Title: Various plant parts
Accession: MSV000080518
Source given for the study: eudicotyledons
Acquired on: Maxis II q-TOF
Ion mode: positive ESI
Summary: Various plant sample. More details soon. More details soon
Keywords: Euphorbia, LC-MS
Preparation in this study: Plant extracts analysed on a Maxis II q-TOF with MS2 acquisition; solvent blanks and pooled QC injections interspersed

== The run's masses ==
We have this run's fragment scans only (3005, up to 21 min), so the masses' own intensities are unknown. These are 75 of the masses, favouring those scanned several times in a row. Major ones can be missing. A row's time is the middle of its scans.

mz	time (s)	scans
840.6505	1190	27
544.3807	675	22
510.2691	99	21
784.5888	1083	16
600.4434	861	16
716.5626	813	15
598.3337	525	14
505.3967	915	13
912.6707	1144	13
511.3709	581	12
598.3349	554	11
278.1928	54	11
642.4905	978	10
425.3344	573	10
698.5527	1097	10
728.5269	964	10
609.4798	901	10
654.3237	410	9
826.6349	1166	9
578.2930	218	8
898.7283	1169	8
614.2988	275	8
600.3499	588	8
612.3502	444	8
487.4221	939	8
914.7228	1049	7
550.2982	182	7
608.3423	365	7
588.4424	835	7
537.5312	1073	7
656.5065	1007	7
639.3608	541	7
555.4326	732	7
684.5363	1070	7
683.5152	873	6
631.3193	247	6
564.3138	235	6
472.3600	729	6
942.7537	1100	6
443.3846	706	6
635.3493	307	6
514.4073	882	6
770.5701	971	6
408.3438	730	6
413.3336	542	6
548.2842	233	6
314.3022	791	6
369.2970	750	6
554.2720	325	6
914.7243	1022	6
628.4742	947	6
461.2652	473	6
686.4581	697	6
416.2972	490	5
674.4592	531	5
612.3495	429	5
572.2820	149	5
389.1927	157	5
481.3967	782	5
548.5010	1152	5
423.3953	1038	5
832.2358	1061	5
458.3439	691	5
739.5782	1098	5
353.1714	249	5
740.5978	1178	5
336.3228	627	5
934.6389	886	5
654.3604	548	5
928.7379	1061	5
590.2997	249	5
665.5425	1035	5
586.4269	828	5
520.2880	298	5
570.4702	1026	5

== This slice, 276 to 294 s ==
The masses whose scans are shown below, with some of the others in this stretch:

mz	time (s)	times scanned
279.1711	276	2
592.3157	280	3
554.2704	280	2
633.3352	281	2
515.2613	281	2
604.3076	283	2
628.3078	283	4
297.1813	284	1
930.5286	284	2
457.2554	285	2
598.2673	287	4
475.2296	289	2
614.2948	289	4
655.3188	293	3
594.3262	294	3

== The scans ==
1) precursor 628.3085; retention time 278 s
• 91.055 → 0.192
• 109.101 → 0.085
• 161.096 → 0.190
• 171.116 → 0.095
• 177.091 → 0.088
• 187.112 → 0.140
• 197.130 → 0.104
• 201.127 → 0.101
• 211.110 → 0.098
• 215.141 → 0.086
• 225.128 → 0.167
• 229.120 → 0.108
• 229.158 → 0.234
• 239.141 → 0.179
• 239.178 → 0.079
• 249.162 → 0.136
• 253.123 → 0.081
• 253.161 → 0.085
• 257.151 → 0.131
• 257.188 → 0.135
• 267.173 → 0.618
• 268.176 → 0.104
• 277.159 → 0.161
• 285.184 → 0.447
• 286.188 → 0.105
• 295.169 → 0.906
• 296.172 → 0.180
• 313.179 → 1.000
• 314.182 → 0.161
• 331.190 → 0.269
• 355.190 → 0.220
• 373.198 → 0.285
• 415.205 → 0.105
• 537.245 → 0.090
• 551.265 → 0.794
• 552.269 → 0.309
Likely formula C34H42O10 ([M+NH4]+, ion C34H46NO10+). Estimated probability 1.00. Class: Prenol lipids.
Annotated peaks:
91.055 = C7H7+
109.101 = C8H13+
161.096 = C11H13O+
171.116 = C13H15+
177.091 = C11H13O2+
187.112 = C13H15O+
197.130 = C15H17+
201.127 = C14H17O+
211.110 = C15H15O+
215.141 = C15H19O+
225.128 = C16H17O+
229.120 = C15H17O2+
229.158 = C16H21O+
239.141 = C17H19O+
239.178 = C18H23+
249.162 = C19H21+
253.123 = C17H17O2+
253.161 = C18H21O+
257.151 = C17H21O2+
257.188 = C18H25O+
267.173 = C19H23O+
277.159 = C20H21O+
285.184 = C19H25O2+
295.169 = C20H23O2+
313.179 = C20H25O3+
331.190 = C20H27O4+
355.190 = C22H27O4+
373.198 = C22H29O5+
537.245 = C31H37O8+
551.265 = C32H39O8+

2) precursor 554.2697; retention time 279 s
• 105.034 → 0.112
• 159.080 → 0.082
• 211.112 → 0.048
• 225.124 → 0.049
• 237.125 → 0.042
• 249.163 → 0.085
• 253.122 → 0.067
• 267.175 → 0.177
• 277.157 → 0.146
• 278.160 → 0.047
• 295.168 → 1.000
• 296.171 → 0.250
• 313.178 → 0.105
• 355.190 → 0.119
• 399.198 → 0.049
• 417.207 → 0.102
Likely formula C31H36O8 ([M+NH4]+, ion C31H40NO8+). Estimated probability 0.80. Class: Prenol lipids.
Annotated peaks:
105.034 = C7H5O+
159.080 = C11H11O+
211.112 = C15H15O+
225.124 = C16H17O+
237.125 = C17H17O+
249.163 = C19H21+
253.122 = C17H17O2+
267.175 = C19H23O+
277.157 = C20H21O+
295.168 = C20H23O2+
313.178 = C20H25O3+
355.190 = C22H27O4+
399.198 = C20H31O8+
417.207 = C27H29O4+

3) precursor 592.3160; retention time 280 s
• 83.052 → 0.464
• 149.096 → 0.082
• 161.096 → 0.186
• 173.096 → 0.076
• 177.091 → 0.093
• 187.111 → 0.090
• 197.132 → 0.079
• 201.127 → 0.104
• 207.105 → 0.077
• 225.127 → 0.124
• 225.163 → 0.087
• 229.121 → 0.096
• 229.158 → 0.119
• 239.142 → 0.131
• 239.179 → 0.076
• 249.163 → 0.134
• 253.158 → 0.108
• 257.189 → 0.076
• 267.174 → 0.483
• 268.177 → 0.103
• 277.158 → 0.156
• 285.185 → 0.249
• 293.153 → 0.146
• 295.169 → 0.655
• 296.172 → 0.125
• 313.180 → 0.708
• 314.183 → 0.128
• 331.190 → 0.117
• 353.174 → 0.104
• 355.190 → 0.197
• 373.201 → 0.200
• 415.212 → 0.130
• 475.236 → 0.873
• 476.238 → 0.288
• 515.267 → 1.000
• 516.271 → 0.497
Likely formula C31H42O10 ([M+NH4]+, ion C31H46NO10+). Estimated probability 0.99.
Annotated peaks:
149.096 = C10H13O+
161.096 = C11H13O+
173.096 = C12H13O+
177.091 = C11H13O2+
187.111 = C13H15O+
197.132 = C15H17+
201.127 = C14H17O+
225.127 = C16H17O+
225.163 = C17H21+
229.121 = C15H17O2+
229.158 = C16H21O+
239.142 = C17H19O+
239.179 = C18H23+
249.163 = C19H21+
253.158 = C18H21O+
257.189 = C18H25O+
267.174 = C19H23O+
277.158 = C20H21O+
285.185 = C19H25O2+
293.153 = C20H21O2+
295.169 = C20H23O2+
313.180 = C20H25O3+
331.190 = C20H27O4+
353.174 = C22H25O4+
355.190 = C22H27O4+
373.201 = C22H29O5+
415.212 = C24H31O6+
475.236 = C26H35O8+
515.267 = C29H39O8+

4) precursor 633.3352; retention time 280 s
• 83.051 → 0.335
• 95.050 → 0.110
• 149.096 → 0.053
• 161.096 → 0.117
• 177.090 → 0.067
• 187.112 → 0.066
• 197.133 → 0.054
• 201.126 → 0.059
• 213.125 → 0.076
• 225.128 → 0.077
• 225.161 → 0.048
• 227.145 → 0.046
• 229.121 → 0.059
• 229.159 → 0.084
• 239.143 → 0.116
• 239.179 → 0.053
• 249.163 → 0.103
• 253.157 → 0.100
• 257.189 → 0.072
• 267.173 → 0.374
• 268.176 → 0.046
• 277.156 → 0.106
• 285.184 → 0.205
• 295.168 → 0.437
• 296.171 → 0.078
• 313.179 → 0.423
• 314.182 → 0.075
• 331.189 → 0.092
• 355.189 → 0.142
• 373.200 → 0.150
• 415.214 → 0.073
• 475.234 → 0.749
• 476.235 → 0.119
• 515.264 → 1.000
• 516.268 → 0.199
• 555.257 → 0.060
Composition C33H49N2O10+; not identified further. This ion alone may not settle the call. Estimated probability 0.94.
Annotated peaks:
95.050 = C6H7O+
149.096 = C10H13O+
161.096 = C11H13O+
177.090 = C11H13O2+
187.112 = C13H15O+
197.133 = C15H17+
201.126 = C14H17O+
225.128 = C16H17O+
227.145 = C16H19O+
229.121 = C15H17O2+
229.159 = C16H21O+
239.143 = C17H19O+
239.179 = C18H23+
249.163 = C19H21+
257.189 = C18H25O+
267.173 = C19H23O+
285.184 = C19H25O2+
313.179 = C20H25O3+
415.214 = C24H31O6+
475.234 = C26H35O8+
555.257 = C31H39O9+

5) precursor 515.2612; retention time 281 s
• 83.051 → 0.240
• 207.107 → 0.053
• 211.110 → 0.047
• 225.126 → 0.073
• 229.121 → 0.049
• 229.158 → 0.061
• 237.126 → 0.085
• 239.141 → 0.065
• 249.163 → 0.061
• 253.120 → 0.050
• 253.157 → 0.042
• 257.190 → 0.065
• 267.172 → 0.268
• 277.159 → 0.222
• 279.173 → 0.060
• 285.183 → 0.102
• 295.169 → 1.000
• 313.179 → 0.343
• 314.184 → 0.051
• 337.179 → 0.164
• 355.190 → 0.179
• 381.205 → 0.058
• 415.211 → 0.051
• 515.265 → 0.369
Ion formula probably C29H39O8+. Estimated probability 0.80. Class: Prenol lipids.
Annotated peaks:
211.110 = C15H15O+
225.126 = C16H17O+
229.121 = C15H17O2+
229.158 = C16H21O+
237.126 = C17H17O+
239.141 = C17H19O+
249.163 = C19H21+
253.120 = C17H17O2+
253.157 = C18H21O+
257.190 = C18H25O+
267.172 = C19H23O+
277.159 = C20H21O+
279.173 = C20H23O+
285.183 = C19H25O2+
295.169 = C20H23O2+
313.179 = C20H25O3+
337.179 = C22H25O3+
355.190 = C22H27O4+
381.205 = C24H29O4+
415.211 = C24H31O6+
515.265 = precursor

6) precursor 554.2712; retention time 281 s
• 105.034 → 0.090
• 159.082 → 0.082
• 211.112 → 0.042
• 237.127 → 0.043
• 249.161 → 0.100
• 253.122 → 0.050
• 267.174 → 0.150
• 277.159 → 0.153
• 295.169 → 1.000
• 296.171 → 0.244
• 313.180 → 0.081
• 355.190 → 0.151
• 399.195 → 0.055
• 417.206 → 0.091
Ion formula probably C29H41NNaO8+. This ion alone may not settle the call. Estimated probability 0.90.
Annotated peaks:
105.034 = C7H5O+
159.082 = C11H11O+
211.112 = C15H15O+

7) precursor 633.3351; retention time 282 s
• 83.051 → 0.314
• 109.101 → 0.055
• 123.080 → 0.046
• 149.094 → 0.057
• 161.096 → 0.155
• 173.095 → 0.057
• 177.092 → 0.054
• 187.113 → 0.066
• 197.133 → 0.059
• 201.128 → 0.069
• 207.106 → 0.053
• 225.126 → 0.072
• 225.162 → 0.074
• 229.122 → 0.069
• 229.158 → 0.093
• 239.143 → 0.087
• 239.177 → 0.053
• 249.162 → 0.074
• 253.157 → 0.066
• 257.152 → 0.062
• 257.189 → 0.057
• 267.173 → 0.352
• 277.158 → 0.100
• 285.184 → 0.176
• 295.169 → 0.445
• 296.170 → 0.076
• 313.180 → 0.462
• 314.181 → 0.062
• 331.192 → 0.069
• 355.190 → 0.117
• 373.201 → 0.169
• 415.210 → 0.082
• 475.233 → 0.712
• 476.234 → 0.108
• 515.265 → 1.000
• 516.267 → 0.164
Composition C33H49N2O10+; not identified further. This ion alone may not settle the call. Estimated probability 0.94.
Annotated peaks:
109.101 = C8H13+
123.080 = C8H11O+
149.094 = C10H13O+
161.096 = C11H13O+
173.095 = C12H13O+
177.092 = C11H13O2+
187.113 = C13H15O+
197.133 = C15H17+
201.128 = C14H17O+
225.126 = C16H17O+
225.162 = C17H21+
229.122 = C15H17O2+
229.158 = C16H21O+
239.143 = C17H19O+
249.162 = C19H21+
257.189 = C18H25O+
267.173 = C19H23O+
277.158 = C20H21O+
285.184 = C19H25O2+
295.169 = C20H23O2+
313.180 = C20H25O3+
331.192 = C20H27O4+
373.201 = C22H29O5+
475.233 = C26H35O8+
515.265 = C29H39O8+

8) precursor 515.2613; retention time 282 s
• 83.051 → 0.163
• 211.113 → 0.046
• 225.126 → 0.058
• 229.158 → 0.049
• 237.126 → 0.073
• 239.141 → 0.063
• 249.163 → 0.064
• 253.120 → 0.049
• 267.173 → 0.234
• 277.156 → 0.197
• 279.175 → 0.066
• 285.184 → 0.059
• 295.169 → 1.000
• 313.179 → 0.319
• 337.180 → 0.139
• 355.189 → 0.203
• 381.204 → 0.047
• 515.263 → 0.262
Likely formula C29H38O8 ([M+H]+, ion C29H39O8+). Estimated probability 0.77.
Annotated peaks:
211.113 = C15H15O+
225.126 = C16H17O+
229.158 = C16H21O+
237.126 = C17H17O+
239.141 = C17H19O+
249.163 = C19H21+
253.120 = C17H17O2+
267.173 = C19H23O+
277.156 = C20H21O+
279.175 = C20H23O+
285.184 = C19H25O2+
295.169 = C20H23O2+
313.179 = C20H25O3+
337.180 = C22H25O3+
355.189 = C22H27O4+
381.204 = C24H29O4+
515.263 = precursor

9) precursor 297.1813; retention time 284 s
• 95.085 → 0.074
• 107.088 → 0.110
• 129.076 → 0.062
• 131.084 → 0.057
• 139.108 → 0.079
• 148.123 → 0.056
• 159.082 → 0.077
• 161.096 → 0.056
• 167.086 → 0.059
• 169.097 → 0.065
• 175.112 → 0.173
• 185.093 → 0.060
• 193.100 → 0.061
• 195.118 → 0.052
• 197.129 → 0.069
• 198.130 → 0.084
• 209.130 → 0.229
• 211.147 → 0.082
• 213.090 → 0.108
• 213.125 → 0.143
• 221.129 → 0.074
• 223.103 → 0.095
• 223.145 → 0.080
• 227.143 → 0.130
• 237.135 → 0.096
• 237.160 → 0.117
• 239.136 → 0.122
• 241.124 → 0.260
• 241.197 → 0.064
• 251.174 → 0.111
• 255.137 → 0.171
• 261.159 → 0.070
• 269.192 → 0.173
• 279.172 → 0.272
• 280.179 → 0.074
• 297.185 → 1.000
Ion formula probably C20H25O2+. This scan alone may not settle the call. Estimated probability 0.69.
Annotated peaks:
95.085 = C7H11+
131.084 = C10H11+
159.082 = C11H11O+
161.096 = C11H13O+
167.086 = C13H11+
175.112 = C12H15O+
193.100 = C15H13+
195.118 = C15H15+
209.130 = C16H17+
211.147 = C16H19+
213.090 = C14H13O2+
213.125 = C15H17O+
223.145 = C17H19+
227.143 = C16H19O+
241.124 = C16H17O2+
241.197 = C18H25+
255.137 = C17H19O2+
269.192 = C19H25O+
279.172 = C20H23O+
297.185 = precursor
Structure candidates for C20H24O2 [M+H]+, most likely first:
COc1ccc2c(c1)CCC1=C2CCC2(C)C(=O)CCCC12: 0.09
COc1ccc2c(c1)CCC1=C2CCC2(C)C(O)CC3CC132: 0.03
none of these: 0.88

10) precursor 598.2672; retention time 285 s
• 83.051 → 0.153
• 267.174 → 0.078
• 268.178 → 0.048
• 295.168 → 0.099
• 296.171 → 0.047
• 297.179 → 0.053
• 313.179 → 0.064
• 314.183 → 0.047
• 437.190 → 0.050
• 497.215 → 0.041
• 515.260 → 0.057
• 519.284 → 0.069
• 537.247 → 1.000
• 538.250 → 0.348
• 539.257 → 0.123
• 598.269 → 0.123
Formula candidates: C32H40NO10+, score 0.15.

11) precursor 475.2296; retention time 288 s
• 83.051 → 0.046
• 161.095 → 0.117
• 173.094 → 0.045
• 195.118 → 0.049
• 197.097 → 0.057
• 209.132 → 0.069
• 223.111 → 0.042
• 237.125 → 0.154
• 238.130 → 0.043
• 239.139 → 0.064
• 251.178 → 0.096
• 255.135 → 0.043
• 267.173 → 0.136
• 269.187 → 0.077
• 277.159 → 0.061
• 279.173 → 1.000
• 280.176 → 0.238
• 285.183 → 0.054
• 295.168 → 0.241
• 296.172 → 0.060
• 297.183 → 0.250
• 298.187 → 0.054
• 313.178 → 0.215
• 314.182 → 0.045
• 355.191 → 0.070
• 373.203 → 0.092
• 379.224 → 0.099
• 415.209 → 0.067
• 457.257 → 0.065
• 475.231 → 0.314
Ion formula probably C26H35O8+. Estimated probability 0.67. Class: Prenol lipids.
Annotated peaks:
83.051 = C5H7O+
161.095 = C11H13O+
173.094 = C12H13O+
195.118 = C15H15+
197.097 = C14H13O+
209.132 = C16H17+
223.111 = C16H15O+
237.125 = C17H17O+
251.178 = C19H23+
255.135 = C17H19O2+
267.173 = C19H23O+
269.187 = C19H25O+
277.159 = C20H21O+
279.173 = C20H23O+
285.183 = C19H25O2+
295.168 = C20H23O2+
297.183 = C20H25O2+
313.178 = C20H25O3+
355.191 = C22H27O4+
373.203 = C22H29O5+
379.224 = C25H31O3+
415.209 = C24H31O6+
475.231 = precursor

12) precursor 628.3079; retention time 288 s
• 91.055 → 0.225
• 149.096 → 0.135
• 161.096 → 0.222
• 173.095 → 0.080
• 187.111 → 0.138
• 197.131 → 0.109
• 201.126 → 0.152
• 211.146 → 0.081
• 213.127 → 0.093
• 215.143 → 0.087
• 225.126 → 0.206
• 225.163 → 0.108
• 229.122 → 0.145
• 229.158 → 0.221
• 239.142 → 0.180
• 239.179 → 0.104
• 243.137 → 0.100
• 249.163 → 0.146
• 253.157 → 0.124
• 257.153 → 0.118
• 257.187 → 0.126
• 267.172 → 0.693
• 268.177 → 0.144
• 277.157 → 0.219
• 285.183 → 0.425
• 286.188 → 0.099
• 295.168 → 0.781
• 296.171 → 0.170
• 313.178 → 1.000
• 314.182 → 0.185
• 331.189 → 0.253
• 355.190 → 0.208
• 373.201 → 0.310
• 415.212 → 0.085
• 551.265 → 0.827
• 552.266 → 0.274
Likely formula C34H42O10 ([M+NH4]+, ion C34H46NO10+). Estimated probability 1.00. Class: Prenol lipids.
Annotated peaks:
91.055 = C7H7+
149.096 = C10H13O+
161.096 = C11H13O+
173.095 = C12H13O+
187.111 = C13H15O+
197.131 = C15H17+
201.126 = C14H17O+
211.146 = C16H19+
213.127 = C15H17O+
215.143 = C15H19O+
225.126 = C16H17O+
225.163 = C17H21+
229.122 = C15H17O2+
229.158 = C16H21O+
239.142 = C17H19O+
239.179 = C18H23+
243.137 = C16H19O2+
249.163 = C19H21+
253.157 = C18H21O+
257.153 = C17H21O2+
257.187 = C18H25O+
267.172 = C19H23O+
277.157 = C20H21O+
285.183 = C19H25O2+
295.168 = C20H23O2+
313.178 = C20H25O3+
331.189 = C20H27O4+
355.190 = C22H27O4+
373.201 = C22H29O5+
415.212 = C24H31O6+
551.265 = C32H39O8+

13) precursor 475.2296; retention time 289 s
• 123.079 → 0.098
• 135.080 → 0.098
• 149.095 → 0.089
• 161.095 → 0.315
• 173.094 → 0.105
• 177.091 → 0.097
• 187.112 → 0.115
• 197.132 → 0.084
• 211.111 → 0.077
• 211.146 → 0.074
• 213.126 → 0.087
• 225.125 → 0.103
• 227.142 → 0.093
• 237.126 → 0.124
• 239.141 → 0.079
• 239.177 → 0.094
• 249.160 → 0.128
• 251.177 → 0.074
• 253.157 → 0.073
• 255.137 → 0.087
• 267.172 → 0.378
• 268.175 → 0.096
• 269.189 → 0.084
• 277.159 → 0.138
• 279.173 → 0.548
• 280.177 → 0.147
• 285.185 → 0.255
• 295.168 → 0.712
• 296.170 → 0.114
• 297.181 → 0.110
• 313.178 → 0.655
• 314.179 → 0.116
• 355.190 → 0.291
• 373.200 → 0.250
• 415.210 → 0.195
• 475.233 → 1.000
Ion formula probably C26H35O8+. This scan alone may not settle the call. Estimated probability 0.77.
Annotated peaks:
123.079 = C8H11O+
135.080 = C9H11O+
149.095 = C10H13O+
161.095 = C11H13O+
173.094 = C12H13O+
177.091 = C11H13O2+
187.112 = C13H15O+
197.132 = C15H17+
211.111 = C15H15O+
211.146 = C16H19+
213.126 = C15H17O+
225.125 = C16H17O+
227.142 = C16H19O+
237.126 = C17H17O+
239.141 = C17H19O+
239.177 = C18H23+
249.160 = C19H21+
251.177 = C19H23+
253.157 = C18H21O+
255.137 = C17H19O2+
267.172 = C19H23O+
269.189 = C19H25O+
277.159 = C20H21O+
279.173 = C20H23O+
285.185 = C19H25O2+
295.168 = C20H23O2+
313.178 = C20H25O3+
355.190 = C22H27O4+
373.200 = C22H29O5+
415.210 = C24H31O6+
475.233 = precursor

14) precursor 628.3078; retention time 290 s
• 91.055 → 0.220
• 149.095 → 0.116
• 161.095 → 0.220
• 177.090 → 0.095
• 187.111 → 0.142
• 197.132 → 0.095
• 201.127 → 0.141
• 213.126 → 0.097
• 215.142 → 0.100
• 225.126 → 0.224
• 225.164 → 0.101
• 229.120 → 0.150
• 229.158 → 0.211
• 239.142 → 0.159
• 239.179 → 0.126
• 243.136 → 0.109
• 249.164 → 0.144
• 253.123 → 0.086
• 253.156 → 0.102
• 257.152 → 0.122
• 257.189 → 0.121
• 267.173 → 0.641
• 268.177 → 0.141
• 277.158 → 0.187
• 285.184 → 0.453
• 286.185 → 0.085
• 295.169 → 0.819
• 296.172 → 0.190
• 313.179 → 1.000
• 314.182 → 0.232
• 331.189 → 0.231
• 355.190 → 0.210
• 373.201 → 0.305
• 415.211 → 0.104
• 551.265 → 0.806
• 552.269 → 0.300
Likely formula C34H42O10 ([M+NH4]+, ion C34H46NO10+). Estimated probability 1.00. Class: Prenol lipids.
Annotated peaks:
91.055 = C7H7+
149.095 = C10H13O+
161.095 = C11H13O+
177.090 = C11H13O2+
187.111 = C13H15O+
197.132 = C15H17+
201.127 = C14H17O+
213.126 = C15H17O+
215.142 = C15H19O+
225.126 = C16H17O+
225.164 = C17H21+
229.120 = C15H17O2+
229.158 = C16H21O+
239.142 = C17H19O+
239.179 = C18H23+
243.136 = C16H19O2+
249.164 = C19H21+
253.123 = C17H17O2+
253.156 = C18H21O+
257.152 = C17H21O2+
257.189 = C18H25O+
267.173 = C19H23O+
277.158 = C20H21O+
285.184 = C19H25O2+
295.169 = C20H23O2+
313.179 = C20H25O3+
331.189 = C20H27O4+
355.190 = C22H27O4+
373.201 = C22H29O5+
415.211 = C24H31O6+
551.265 = C32H39O8+

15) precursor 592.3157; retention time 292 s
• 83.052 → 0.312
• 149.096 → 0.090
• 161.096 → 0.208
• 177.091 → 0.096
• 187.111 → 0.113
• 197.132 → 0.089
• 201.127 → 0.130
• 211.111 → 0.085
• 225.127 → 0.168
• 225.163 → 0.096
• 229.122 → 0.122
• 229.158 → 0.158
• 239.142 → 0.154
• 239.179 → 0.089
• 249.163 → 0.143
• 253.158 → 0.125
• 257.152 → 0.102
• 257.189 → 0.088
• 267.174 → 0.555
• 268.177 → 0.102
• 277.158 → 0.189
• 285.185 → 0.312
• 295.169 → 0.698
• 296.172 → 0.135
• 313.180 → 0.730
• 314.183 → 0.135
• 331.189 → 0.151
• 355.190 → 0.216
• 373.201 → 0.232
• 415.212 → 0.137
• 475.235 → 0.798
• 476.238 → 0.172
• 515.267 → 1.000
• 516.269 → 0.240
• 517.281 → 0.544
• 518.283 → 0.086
Likely formula C31H42O10 ([M+NH4]+, ion C31H46NO10+). Estimated probability 0.99.
Annotated peaks:
149.096 = C10H13O+
161.096 = C11H13O+
177.091 = C11H13O2+
187.111 = C13H15O+
197.132 = C15H17+
201.127 = C14H17O+
211.111 = C15H15O+
225.127 = C16H17O+
225.163 = C17H21+
229.122 = C15H17O2+
229.158 = C16H21O+
239.142 = C17H19O+
239.179 = C18H23+
249.163 = C19H21+
253.158 = C18H21O+
257.152 = C17H21O2+
257.189 = C18H25O+
267.174 = C19H23O+
277.158 = C20H21O+
285.185 = C19H25O2+
295.169 = C20H23O2+
313.180 = C20H25O3+
331.189 = C20H27O4+
355.190 = C22H27O4+
373.201 = C22H29O5+
415.212 = C24H31O6+
475.235 = C26H35O8+
515.267 = C29H39O8+
517.281 = C29H41O8+

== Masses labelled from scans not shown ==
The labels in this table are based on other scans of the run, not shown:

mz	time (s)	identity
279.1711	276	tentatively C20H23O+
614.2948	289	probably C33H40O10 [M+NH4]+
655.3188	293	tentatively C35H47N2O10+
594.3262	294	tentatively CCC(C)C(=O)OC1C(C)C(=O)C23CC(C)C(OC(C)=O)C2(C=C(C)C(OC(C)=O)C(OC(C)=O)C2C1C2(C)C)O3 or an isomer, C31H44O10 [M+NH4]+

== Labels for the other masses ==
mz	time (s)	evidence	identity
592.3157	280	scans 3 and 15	probably C31H42O10 [M+NH4]+
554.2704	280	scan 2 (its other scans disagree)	probably C31H36O8 [M+NH4]+
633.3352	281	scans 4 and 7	probably C33H49N2O10+
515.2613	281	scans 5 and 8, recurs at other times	probably C29H38O8 [M+H]+ (perhaps background, or a peak's tail)
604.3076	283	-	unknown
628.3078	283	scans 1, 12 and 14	probably C34H42O10 [M+NH4]+
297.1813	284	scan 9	tentatively C20H25O2+
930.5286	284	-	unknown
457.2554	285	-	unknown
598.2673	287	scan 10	unknown
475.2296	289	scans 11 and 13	tentatively C26H35O8+